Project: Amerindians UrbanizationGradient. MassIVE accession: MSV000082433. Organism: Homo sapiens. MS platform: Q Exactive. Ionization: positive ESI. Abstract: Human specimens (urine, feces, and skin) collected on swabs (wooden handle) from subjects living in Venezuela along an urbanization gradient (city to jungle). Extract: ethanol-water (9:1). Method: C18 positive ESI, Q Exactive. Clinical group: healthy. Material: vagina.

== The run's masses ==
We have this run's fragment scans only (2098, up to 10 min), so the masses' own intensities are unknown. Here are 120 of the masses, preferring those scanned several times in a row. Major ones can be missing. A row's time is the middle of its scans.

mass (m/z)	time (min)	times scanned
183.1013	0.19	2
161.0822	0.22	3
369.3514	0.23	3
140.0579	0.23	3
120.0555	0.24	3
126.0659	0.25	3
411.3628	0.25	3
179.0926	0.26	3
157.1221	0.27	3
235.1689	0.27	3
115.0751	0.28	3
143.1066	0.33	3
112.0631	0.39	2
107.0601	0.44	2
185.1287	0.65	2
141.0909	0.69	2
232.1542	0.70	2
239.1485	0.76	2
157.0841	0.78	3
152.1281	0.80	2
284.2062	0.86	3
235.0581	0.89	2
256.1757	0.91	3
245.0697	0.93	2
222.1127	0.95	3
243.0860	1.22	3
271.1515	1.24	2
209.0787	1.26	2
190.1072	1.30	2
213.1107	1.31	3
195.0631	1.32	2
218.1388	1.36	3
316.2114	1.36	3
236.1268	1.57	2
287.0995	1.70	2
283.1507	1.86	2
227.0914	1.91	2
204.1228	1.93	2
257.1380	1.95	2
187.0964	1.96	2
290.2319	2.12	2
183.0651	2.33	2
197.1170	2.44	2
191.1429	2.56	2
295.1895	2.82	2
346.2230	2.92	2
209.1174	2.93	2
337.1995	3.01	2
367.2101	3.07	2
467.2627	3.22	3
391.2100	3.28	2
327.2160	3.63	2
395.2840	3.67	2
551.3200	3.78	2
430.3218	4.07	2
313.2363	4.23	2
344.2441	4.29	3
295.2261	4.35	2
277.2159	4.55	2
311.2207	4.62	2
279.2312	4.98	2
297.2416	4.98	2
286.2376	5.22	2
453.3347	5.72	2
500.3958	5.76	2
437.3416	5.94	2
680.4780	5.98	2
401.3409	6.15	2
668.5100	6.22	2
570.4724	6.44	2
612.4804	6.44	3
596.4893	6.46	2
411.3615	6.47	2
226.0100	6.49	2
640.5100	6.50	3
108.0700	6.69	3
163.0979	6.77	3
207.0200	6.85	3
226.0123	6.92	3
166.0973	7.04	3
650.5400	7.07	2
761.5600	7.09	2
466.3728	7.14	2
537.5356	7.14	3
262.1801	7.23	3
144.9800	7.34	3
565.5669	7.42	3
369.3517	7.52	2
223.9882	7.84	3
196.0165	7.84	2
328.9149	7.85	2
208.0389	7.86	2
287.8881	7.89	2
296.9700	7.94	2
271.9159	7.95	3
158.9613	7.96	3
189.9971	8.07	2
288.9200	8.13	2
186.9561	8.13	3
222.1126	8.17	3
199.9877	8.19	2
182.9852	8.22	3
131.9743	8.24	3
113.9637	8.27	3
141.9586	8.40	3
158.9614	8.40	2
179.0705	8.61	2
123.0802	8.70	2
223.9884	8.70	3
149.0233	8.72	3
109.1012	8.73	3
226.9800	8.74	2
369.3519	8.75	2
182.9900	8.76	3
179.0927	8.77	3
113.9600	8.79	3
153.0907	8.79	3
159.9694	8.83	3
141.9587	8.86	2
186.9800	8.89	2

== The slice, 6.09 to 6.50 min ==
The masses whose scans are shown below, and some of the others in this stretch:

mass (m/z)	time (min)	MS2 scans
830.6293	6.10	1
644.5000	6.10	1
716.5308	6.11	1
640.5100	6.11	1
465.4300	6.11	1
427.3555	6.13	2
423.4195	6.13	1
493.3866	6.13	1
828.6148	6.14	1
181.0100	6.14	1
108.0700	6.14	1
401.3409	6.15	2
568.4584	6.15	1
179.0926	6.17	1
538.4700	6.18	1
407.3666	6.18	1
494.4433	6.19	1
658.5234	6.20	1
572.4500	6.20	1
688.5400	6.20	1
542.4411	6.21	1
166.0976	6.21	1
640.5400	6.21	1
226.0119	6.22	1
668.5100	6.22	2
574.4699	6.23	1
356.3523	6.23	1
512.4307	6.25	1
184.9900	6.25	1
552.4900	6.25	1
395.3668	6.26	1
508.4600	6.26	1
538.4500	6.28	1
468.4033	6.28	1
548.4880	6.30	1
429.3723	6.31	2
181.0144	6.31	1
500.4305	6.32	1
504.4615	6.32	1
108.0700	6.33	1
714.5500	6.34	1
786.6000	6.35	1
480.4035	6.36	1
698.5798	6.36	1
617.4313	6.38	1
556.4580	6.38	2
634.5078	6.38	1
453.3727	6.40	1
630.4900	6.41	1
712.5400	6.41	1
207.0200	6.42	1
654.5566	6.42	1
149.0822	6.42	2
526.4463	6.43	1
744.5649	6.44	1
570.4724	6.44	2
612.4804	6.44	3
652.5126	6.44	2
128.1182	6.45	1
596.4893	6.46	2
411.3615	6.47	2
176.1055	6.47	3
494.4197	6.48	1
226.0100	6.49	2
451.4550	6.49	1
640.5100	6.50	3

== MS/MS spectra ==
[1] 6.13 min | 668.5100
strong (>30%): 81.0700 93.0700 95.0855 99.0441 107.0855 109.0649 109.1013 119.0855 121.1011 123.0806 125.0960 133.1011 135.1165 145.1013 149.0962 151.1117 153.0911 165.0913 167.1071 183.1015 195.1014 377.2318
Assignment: C38H70NO8+; most likely C38H66O8 as [M+NH4]+. No structure assigned.
Fragment ions: 81.0700 = C6H9+; 93.0700 = C7H9+; 95.0855 = C7H11+; 99.0441 = C5H7O2+; 107.0855 = C8H11+; 109.0649 = C7H9O+; 109.1013 = C8H13+; 119.0855 = C9H11+; 135.1165 = C10H15+; 145.1013 = C11H13+; 149.0962 = C10H13O+; 151.1117 = C10H15O+; 153.0911 = C9H13O2+; 165.0913 = C10H13O2+; 167.1071 = C10H15O2+; 183.1015 = C10H15O3+; 195.1014 = C11H15O3+

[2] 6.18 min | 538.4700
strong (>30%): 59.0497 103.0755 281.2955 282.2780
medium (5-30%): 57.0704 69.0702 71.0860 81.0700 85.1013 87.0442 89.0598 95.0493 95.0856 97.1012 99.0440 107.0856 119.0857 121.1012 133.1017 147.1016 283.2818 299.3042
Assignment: Tentative composition C29H64NO7+. This scan alone may not settle the call.
Fragment ions: 57.0704 = C4H9+; 59.0497 = C3H7O+; 69.0702 = C5H9+; 71.0860 = C5H11+; 81.0700 = C6H9+; 85.1013 = C6H13+; 87.0442 = C4H7O2+; 95.0493 = C6H7O+; 95.0856 = C7H11+; 97.1012 = C7H13+; 99.0440 = C5H7O2+; 103.0755 = C5H11O2+; 107.0856 = C8H11+; 119.0857 = C9H11+; 147.1016 = C7H15O3+; 282.2780 = C18H36NO+

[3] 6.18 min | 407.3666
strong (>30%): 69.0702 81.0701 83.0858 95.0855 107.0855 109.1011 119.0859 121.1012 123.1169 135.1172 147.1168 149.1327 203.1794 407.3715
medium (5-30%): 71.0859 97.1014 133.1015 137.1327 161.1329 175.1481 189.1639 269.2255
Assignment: Candidate ion formulas, none certain: C30H47+, score 0.81. If C30H47+: fragments: 269.2255 C20H29+, 203.1794 C15H23+, 189.1639 C14H21+, 175.1481 C13H19+, 161.1329 C12H17+, 149.1327 C11H17+, 147.1168 C11H15+, 137.1327 C10H17+, 135.1172 C10H15+, 123.1169 C9H15+, 119.0859 C9H11+, 109.1011 C8H13+, 107.0855 C8H11+, 97.1014 C7H13+, 95.0855 C7H11+, 83.0858 C6H11+, 81.0701 C6H9+, 71.0859 C5H11+, 69.0702 C5H9+.

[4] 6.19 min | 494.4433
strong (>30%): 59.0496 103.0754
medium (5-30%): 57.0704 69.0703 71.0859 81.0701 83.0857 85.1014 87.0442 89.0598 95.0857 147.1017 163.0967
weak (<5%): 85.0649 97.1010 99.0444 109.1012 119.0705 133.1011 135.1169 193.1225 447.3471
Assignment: C27H60NO6+; most likely C27H56O6 as [M+NH4]+. No structure assigned.
Candidates for C27H56O6 [M+NH4]+, with the chance of each: CCCCCCCCCCCCCCCCOCCOCCOCCOCCOCCOC 0.35; CCCCCCCCCCCCCCCCOCC(COCCOCCOCCOC)OC (in silico) 0.03; other 0.62
Fragment ions: 57.0704 = C4H9+; 59.0496 = C3H7O+; 69.0703 = C5H9+; 71.0859 = C5H11+; 81.0701 = C6H9+; 83.0857 = C6H11+; 85.1014 = C6H13+; 87.0442 = C4H7O2+; 95.0857 = C7H11+; 103.0754 = C5H11O2+; 147.1017 = C7H15O3+; 163.0967 = C7H15O4+

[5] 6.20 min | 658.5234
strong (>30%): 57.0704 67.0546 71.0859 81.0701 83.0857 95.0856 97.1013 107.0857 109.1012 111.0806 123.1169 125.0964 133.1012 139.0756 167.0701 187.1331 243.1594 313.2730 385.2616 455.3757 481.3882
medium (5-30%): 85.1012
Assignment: Candidate ion formulas, none certain: C37H72NO8+, score 0.55. If C37H72NO8+: peaks explained: 481.3882 C29H53O5+, 455.3757 C27H51O5+, 313.2730 C19H37O3+, 243.1594 C13H23O4+, 187.1331 C10H19O3+, 167.0701 C9H11O3+, 139.0756 C8H11O2+, 123.1169 C9H15+, 111.0806 C7H11O+, 109.1012 C8H13+, 107.0857 C8H11+, 97.1013 C7H13+, 95.0856 C7H11+, 85.1012 C6H13+, 83.0857 C6H11+, 81.0701 C6H9+, 71.0859 C5H11+, 67.0546 C5H7+, 57.0704 C4H9+.

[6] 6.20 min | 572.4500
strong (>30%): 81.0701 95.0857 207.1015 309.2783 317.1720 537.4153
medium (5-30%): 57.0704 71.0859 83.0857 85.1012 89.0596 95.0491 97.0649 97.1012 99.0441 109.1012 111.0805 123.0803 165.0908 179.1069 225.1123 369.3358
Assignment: C32H62NO7+; most likely C32H58O7 as [M+NH4]+. No structure assigned. Likely class: Glycerolipids. This scan alone may not settle the call.
Fragment ions: 57.0704 = C4H9+; 71.0859 = C5H11+; 81.0701 = C6H9+; 83.0857 = C6H11+; 85.1012 = C6H13+; 95.0491 = C6H7O+; 95.0857 = C7H11+; 97.0649 = C6H9O+; 97.1012 = C7H13+; 99.0441 = C5H7O2+; 109.1012 = C8H13+; 111.0805 = C7H11O+; 165.0908 = C10H13O2+; 179.1069 = C11H15O2+; 207.1015 = C12H15O3+; 225.1123 = C12H17O4+; 309.2783 = C20H37O2+; 369.3358 = C23H45O3+; 537.4153 = C32H57O6+ (loss of H2O + NH3)

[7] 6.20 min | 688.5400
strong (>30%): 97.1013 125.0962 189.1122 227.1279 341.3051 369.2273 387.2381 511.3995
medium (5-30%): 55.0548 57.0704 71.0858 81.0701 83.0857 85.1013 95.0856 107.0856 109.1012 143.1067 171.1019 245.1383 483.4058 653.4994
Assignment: Tentative composition C38H74NO9+.
Fragment ions: 55.0548 = C4H7+; 57.0704 = C4H9+; 71.0858 = C5H11+; 81.0701 = C6H9+; 83.0857 = C6H11+; 85.1013 = C6H13+; 95.0856 = C7H11+; 97.1013 = C7H13+; 107.0856 = C8H11+; 109.1012 = C8H13+; 143.1067 = C8H15O2+; 171.1019 = C9H15O3+; 189.1122 = C9H17O4+; 227.1279 = C12H19O4+; 245.1383 = C12H21O5+; 341.3051 = C21H41O3+; 369.2273 = C20H33O6+; 387.2381 = C20H35O7+; 483.4058 = C29H55O5+; 511.3995 = C30H55O6+; 653.4994 = C38H69O8+ (loss of H2O + NH3)

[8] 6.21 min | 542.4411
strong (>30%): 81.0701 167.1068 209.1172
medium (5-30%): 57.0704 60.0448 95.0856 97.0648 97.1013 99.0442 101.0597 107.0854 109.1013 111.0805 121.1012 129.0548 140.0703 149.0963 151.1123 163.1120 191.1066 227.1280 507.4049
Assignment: C31H60NO6+; most likely C31H56O6 as [M+NH4]+. No structure assigned. This scan alone may not settle the call.
Fragment ions: 57.0704 = C4H9+; 81.0701 = C6H9+; 95.0856 = C7H11+; 97.0648 = C6H9O+; 97.1013 = C7H13+; 99.0442 = C5H7O2+; 101.0597 = C5H9O2+; 107.0854 = C8H11+; 109.1013 = C8H13+; 111.0805 = C7H11O+; 129.0548 = C6H9O3+; 149.0963 = C10H13O+; 151.1123 = C10H15O+; 163.1120 = C11H15O+; 167.1068 = C10H15O2+; 191.1066 = C12H15O2+; 209.1172 = C12H17O3+; 227.1280 = C12H19O4+; 507.4049 = C31H55O5+ (loss of H2O + NH3)

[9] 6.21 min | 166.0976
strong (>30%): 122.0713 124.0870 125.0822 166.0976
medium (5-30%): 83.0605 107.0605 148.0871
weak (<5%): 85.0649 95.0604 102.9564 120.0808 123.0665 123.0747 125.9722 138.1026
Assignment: C8H12N3O+; most likely C8H11N3O as [M+H]+. No structure assigned.
Candidates for C8H11N3O [M+H]+, with the chance of each: N-[(2-methylpyrimidin-4-yl)methyl]acetamide, CC(=O)NCc1ccnc(C)n1 0.05; CC(=O)Cc1cnc(C)nc1N (in silico) 0.05; Cc1ncc(CCC=O)c(N)n1 (in silico) 0.03; other 0.87
Fragment ions: 83.0605 = C4H7N2+ (loss of C4H5NO); 107.0605 = C6H7N2+ (loss of C2H5NO); 122.0713 = C6H8N3+ (loss of C2H4O); 124.0870 = C6H10N3+ (loss of C2H2O); 138.1026 = C7H12N3+ (loss of CO); 148.0871 = C8H10N3+ (loss of H2O); 166.0976 = C8H12N3O+ precursor

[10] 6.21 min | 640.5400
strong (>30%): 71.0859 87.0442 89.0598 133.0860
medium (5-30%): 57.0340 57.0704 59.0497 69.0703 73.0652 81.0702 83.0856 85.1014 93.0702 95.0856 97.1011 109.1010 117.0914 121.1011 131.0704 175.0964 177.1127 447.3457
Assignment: Tentatively CCCCCCCCCCCCCCCCCCOCCOCCOCCOCCOCCOCCOCCOCCO or a related isomer (C34H70O9, [M+NH4]+). Likely class: Organooxygen compounds.
Fragment ions: 57.0340 = C3H5O+; 57.0704 = C4H9+; 59.0497 = C3H7O+; 69.0703 = C5H9+; 71.0859 = C5H11+; 73.0652 = C4H9O+; 81.0702 = C6H9+; 83.0856 = C6H11+; 85.1014 = C6H13+; 87.0442 = C4H7O2+; 93.0702 = C7H9+; 95.0856 = C7H11+; 97.1011 = C7H13+; 109.1010 = C8H13+; 117.0914 = C6H13O2+; 131.0704 = C6H11O3+; 175.0964 = C8H15O4+

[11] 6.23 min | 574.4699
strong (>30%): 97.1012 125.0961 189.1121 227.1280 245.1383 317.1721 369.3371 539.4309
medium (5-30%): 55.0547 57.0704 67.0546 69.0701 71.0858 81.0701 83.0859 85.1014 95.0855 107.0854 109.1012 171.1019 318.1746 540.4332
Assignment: Tentative composition C32H64NO7+.
Fragment ions: 55.0547 = C4H7+; 57.0704 = C4H9+; 67.0546 = C5H7+; 69.0701 = C5H9+; 71.0858 = C5H11+; 81.0701 = C6H9+; 83.0859 = C6H11+; 85.1014 = C6H13+; 95.0855 = C7H11+; 97.1012 = C7H13+; 107.0854 = C8H11+; 109.1012 = C8H13+; 171.1019 = C9H15O3+; 189.1121 = C9H17O4+; 227.1280 = C12H19O4+; 245.1383 = C12H21O5+; 369.3371 = C23H45O3+; 539.4309 = C32H59O6+ (loss of H2O + NH3)

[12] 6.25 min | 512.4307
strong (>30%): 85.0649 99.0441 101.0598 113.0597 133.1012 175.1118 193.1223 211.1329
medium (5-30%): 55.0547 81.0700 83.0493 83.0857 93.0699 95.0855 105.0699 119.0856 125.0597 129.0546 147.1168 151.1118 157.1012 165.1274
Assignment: C30H58NO5+; most likely C30H54O5 as [M+NH4]+. No structure assigned.
Fragment ions: 55.0547 = C4H7+; 81.0700 = C6H9+; 83.0493 = C5H7O+; 83.0857 = C6H11+; 85.0649 = C5H9O+; 93.0699 = C7H9+; 95.0855 = C7H11+; 99.0441 = C5H7O2+; 101.0598 = C5H9O2+; 105.0699 = C8H9+; 113.0597 = C6H9O2+; 119.0856 = C9H11+; 125.0597 = C7H9O2+; 129.0546 = C6H9O3+; 147.1168 = C11H15+; 151.1118 = C10H15O+; 157.1012 = C12H13+; 165.1274 = C11H17O+; 175.1118 = C12H15O+; 193.1223 = C12H17O2+; 211.1329 = C12H19O3+

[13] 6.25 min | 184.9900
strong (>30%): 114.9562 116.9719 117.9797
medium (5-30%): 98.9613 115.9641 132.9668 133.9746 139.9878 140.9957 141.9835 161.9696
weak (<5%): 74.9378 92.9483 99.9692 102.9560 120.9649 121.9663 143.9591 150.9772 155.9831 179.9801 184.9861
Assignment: Reads as inorganic or metal-containing ion.

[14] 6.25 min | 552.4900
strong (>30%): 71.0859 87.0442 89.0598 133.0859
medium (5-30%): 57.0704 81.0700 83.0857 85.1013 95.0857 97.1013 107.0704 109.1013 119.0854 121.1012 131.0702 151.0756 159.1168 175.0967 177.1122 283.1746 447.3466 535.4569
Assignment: Fragments with one fitting formula: 159.1168 C12H15+, 119.0854 C9H11+, 109.1013 C8H13+, 107.0704 C4H11O3+, 97.1013 C7H13+, 95.0857 C7H11+, 89.0598 C4H9O2+, 87.0442 C4H7O2+, 85.1013 C6H13+, 83.0857 C6H11+, 81.0700 C6H9+, 71.0859 C5H11+, 57.0704 C4H9+.

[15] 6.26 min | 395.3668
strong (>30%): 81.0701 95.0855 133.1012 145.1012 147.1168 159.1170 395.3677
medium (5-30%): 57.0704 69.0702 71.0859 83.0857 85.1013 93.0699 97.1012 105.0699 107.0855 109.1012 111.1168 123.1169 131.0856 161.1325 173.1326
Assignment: C29H47+; most likely C29H50O2 as [M+H-2H2O]+. No structure assigned. Likely class: Steroids and steroid derivatives.
Fragment ions: 57.0704 = C4H9+; 69.0702 = C5H9+; 71.0859 = C5H11+; 81.0701 = C6H9+; 83.0857 = C6H11+; 85.1013 = C6H13+; 93.0699 = C7H9+; 95.0855 = C7H11+; 97.1012 = C7H13+; 105.0699 = C8H9+; 107.0855 = C8H11+; 109.1012 = C8H13+; 111.1168 = C8H15+; 123.1169 = C9H15+; 131.0856 = C10H11+; 145.1012 = C11H13+; 147.1168 = C11H15+; 159.1170 = C12H15+; 161.1325 = C12H17+; 173.1326 = C13H17+; 395.3677 = C29H47+ precursor

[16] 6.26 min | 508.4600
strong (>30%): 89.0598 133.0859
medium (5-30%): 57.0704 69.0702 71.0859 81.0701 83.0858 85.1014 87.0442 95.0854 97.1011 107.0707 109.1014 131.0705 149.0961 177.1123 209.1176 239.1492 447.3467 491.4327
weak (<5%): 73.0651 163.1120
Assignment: C28H62NO6+; most likely C28H58O6 as [M+NH4]+. No structure assigned. Likely class: Organooxygen compounds.
Candidates for C28H58O6 [M+NH4]+, with the chance of each: 2-[2-[2-[2-(2-octadecoxyethoxy)ethoxy]ethoxy]ethoxy]ethanol, CCCCCCCCCCCCCCCCCCOCCOCCOCCOCCOCCO 0.49; other 0.51
Fragment ions: 57.0704 = C4H9+; 69.0702 = C5H9+; 71.0859 = C5H11+; 81.0701 = C6H9+; 83.0858 = C6H11+; 85.1014 = C6H13+; 87.0442 = C4H7O2+; 95.0854 = C7H11+; 97.1011 = C7H13+; 107.0707 = C4H11O3+; 109.1014 = C8H13+; 131.0705 = C6H11O3+; 149.0961 = C10H13O+; 239.1492 = C10H23O6+; 491.4327 = C28H59O6+ (loss of NH3)

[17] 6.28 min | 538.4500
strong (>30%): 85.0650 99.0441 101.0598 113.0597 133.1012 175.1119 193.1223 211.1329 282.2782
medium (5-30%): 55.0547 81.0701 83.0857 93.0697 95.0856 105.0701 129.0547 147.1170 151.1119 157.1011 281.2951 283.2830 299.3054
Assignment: Tentative composition C32H60NO5+. This scan alone may not settle the call.
Fragment ions: 55.0547 = C4H7+; 81.0701 = C6H9+; 83.0857 = C6H11+; 85.0650 = C5H9O+; 93.0697 = C7H9+; 95.0856 = C7H11+; 99.0441 = C5H7O2+; 101.0598 = C5H9O2+; 105.0701 = C8H9+; 113.0597 = C6H9O2+; 129.0547 = C6H9O3+; 147.1170 = C11H15+; 151.1119 = C10H15O+; 157.1011 = C12H13+; 175.1119 = C12H15O+; 193.1223 = C12H17O2+; 211.1329 = C12H19O3+; 282.2782 = C18H36NO+

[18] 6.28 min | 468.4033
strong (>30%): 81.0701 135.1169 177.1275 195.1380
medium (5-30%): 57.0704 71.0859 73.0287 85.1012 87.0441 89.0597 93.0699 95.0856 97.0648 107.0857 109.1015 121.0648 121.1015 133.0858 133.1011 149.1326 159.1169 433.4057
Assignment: Tentative composition C28H54NO4+. Another ion of the same compound would help confirm this.
Fragment ions: 57.0704 = C4H9+; 71.0859 = C5H11+; 73.0287 = C3H5O2+; 81.0701 = C6H9+; 85.1012 = C6H13+; 87.0441 = C4H7O2+; 93.0699 = C7H9+; 95.0856 = C7H11+; 97.0648 = C6H9O+; 107.0857 = C8H11+; 109.1015 = C8H13+; 121.0648 = C8H9O+; 135.1169 = C10H15+; 149.1326 = C11H17+; 159.1169 = C12H15+; 177.1275 = C12H17O+; 195.1380 = C12H19O2+

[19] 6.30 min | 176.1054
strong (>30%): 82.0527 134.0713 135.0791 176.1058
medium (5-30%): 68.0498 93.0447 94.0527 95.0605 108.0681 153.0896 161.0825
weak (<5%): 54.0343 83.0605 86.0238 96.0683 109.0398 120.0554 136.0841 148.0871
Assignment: Fragments with one fitting formula: 68.0498 C4H6N+.

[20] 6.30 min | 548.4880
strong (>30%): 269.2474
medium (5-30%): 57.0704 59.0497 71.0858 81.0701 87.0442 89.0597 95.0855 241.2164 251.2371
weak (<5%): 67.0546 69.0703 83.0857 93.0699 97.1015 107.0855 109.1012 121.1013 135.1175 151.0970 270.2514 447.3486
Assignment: Candidate ion formulas, none certain: C31H66NO6+, score 0.64. If right, neutral C31H62O6, [M+NH4]+. If C31H66NO6+: fragment formulas: 269.2474 C17H33O2+, 251.2371 C17H31O+, 241.2164 C15H29O2+, 151.0970 C6H15O4+, 109.1012 C8H13+, 95.0855 C7H11+, 87.0442 C4H7O2+, 81.0701 C6H9+, 71.0858 C5H11+, 59.0497 C3H7O+, 57.0704 C4H9+.

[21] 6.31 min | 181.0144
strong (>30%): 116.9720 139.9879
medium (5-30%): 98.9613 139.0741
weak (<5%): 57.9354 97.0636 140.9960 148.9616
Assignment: Reads as inorganic or metal-containing ion.

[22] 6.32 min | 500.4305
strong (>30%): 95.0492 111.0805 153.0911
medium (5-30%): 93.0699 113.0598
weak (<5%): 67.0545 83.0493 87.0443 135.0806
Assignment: Candidate ion formulas, none certain: C29H58NO5+, score 0.81. If C29H58NO5+: peaks explained: 153.0911 C9H13O2+, 113.0598 C6H9O2+, 111.0805 C7H11O+, 95.0492 C6H7O+, 93.0699 C7H9+.

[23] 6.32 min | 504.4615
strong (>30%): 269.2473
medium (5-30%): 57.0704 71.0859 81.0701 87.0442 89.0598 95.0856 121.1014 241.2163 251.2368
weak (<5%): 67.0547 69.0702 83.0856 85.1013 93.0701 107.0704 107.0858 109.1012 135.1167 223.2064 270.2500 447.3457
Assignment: Candidate ion formulas, none certain: C29H62NO5+, score 0.71. If right, neutral C29H58O5, [M+NH4]+. If C29H62NO5+: fragment formulas: 269.2473 C17H33O2+, 251.2368 C17H31O+, 241.2163 C15H29O2+, 107.0704 C4H11O3+, 95.0856 C7H11+, 87.0442 C4H7O2+, 81.0701 C6H9+, 71.0859 C5H11+, 57.0704 C4H9+.

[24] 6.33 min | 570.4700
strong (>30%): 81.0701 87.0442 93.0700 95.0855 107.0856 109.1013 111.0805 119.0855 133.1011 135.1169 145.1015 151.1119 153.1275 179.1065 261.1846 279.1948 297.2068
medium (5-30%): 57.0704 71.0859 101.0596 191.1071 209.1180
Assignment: Tentative composition C33H64NO6+.
Fragment ions: 57.0704 = C4H9+; 71.0859 = C5H11+; 81.0701 = C6H9+; 87.0442 = C4H7O2+; 93.0700 = C7H9+; 95.0855 = C7H11+; 101.0596 = C5H9O2+; 107.0856 = C8H11+; 109.1013 = C8H13+; 111.0805 = C7H11O+; 119.0855 = C9H11+; 135.1169 = C10H15+; 145.1015 = C11H13+; 151.1119 = C10H15O+; 153.1275 = C10H17O+; 179.1065 = C11H15O2+; 191.1071 = C12H15O2+; 209.1180 = C12H17O3+; 261.1846 = C17H25O2+; 279.1948 = C17H27O3+; 297.2068 = C17H29O4+

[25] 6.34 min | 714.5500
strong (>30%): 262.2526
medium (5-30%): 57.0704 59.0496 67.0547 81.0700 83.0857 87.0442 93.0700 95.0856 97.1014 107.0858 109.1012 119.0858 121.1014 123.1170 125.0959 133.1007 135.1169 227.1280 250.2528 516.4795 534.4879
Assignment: Tentatively the lipid HexCer 34:2;O3 (C40H75NO9, [M+H]+).
Fragment ions: 57.0704 = C4H9+; 59.0496 = C3H7O+; 67.0547 = C5H7+; 81.0700 = C6H9+; 83.0857 = C6H11+; 87.0442 = C4H7O2+; 93.0700 = C7H9+; 95.0856 = C7H11+; 97.1014 = C7H13+; 107.0858 = C8H11+; 109.1012 = C8H13+; 119.0858 = C9H11+; 123.1170 = C9H15+; 135.1169 = C10H15+; 227.1280 = C12H19O4+; 250.2528 = C17H32N+; 262.2526 = C18H32N+; 516.4795 = C34H62NO2+; 534.4879 = C34H64NO3+

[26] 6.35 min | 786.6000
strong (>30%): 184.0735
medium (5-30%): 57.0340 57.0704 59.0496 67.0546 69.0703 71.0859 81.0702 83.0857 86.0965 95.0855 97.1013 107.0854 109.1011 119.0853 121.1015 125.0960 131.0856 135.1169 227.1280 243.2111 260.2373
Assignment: [M+H]+ of PC 36:2, C44H84NO8P (rule-based lipid annotation).
Fragment ions: 57.0340 = C3H5O+; 57.0704 = C4H9+; 59.0496 = C3H7O+; 67.0546 = C5H7+; 69.0703 = C5H9+; 71.0859 = C5H11+; 81.0702 = C6H9+; 83.0857 = C6H11+; 86.0965 = C5H12N+; 95.0855 = C7H11+; 97.1013 = C7H13+; 107.0854 = C8H11+; 109.1011 = C8H13+; 119.0853 = C9H11+; 131.0856 = C10H11+; 135.1169 = C10H15+; 184.0735 = C5H15NO4P+; 227.1280 = C12H19O4+; 243.2111 = C18H27+; 260.2373 = C18H30N+

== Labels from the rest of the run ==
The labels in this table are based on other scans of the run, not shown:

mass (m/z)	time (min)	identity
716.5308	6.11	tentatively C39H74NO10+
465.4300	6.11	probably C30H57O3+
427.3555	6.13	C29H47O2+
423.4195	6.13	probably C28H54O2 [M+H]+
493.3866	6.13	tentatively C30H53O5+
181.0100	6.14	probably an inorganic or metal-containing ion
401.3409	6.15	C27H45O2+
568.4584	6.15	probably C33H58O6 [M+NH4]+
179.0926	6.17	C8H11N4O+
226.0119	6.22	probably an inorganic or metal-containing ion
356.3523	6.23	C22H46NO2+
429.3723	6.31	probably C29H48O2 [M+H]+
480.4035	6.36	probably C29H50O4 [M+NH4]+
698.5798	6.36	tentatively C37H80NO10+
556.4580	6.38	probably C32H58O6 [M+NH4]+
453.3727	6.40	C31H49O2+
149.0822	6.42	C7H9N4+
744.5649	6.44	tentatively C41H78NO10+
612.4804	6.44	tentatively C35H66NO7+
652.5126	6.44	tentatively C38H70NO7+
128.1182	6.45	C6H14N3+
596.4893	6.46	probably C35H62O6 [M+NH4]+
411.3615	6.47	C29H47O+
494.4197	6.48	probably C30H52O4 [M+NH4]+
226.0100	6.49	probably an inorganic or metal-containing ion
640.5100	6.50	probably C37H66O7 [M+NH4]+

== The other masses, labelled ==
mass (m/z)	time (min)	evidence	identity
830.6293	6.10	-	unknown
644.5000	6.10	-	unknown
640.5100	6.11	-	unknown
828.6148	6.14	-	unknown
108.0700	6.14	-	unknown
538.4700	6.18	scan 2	tentatively C29H64NO7+
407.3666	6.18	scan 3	unknown
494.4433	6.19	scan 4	probably C27H56O6 [M+NH4]+
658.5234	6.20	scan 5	unknown
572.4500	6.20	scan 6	probably C32H58O7 [M+NH4]+
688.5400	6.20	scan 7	tentatively C38H74NO9+
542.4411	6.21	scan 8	probably C31H56O6 [M+NH4]+
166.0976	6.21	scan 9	probably C8H11N3O [M+H]+
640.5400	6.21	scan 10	tentatively CCCCCCCCCCCCCCCCCCOCCOCCOCCOCCOCCOCCOCCOCCO or an isomer, C34H70O9 [M+NH4]+, usually a lab contaminant
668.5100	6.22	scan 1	probably C38H66O8 [M+NH4]+
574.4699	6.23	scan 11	tentatively C32H64NO7+
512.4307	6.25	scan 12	probably C30H54O5 [M+NH4]+
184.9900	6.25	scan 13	probably an inorganic or metal-containing ion
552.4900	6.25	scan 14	unknown
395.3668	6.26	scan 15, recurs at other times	probably C29H50O2 [M+H-2H2O]+ (perhaps background, or a peak's tail)
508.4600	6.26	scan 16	probably C28H58O6 [M+NH4]+
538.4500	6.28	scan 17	tentatively C32H60NO5+
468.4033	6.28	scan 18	tentatively C28H54NO4+
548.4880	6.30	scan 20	unknown
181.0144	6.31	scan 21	probably an inorganic or metal-containing ion
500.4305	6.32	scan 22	unknown
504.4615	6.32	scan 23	unknown
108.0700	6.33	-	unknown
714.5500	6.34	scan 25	tentatively HexCer 34:2;O3, C40H75NO9 [M+H]+
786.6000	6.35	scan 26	PC 36:2, C44H84NO8P [M+H]+
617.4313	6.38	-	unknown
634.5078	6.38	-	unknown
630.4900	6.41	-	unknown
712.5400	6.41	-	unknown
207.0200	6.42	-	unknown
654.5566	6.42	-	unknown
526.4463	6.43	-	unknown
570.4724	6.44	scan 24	tentatively C33H64NO6+
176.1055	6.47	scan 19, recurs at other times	unknown (perhaps background, or a peak's tail)
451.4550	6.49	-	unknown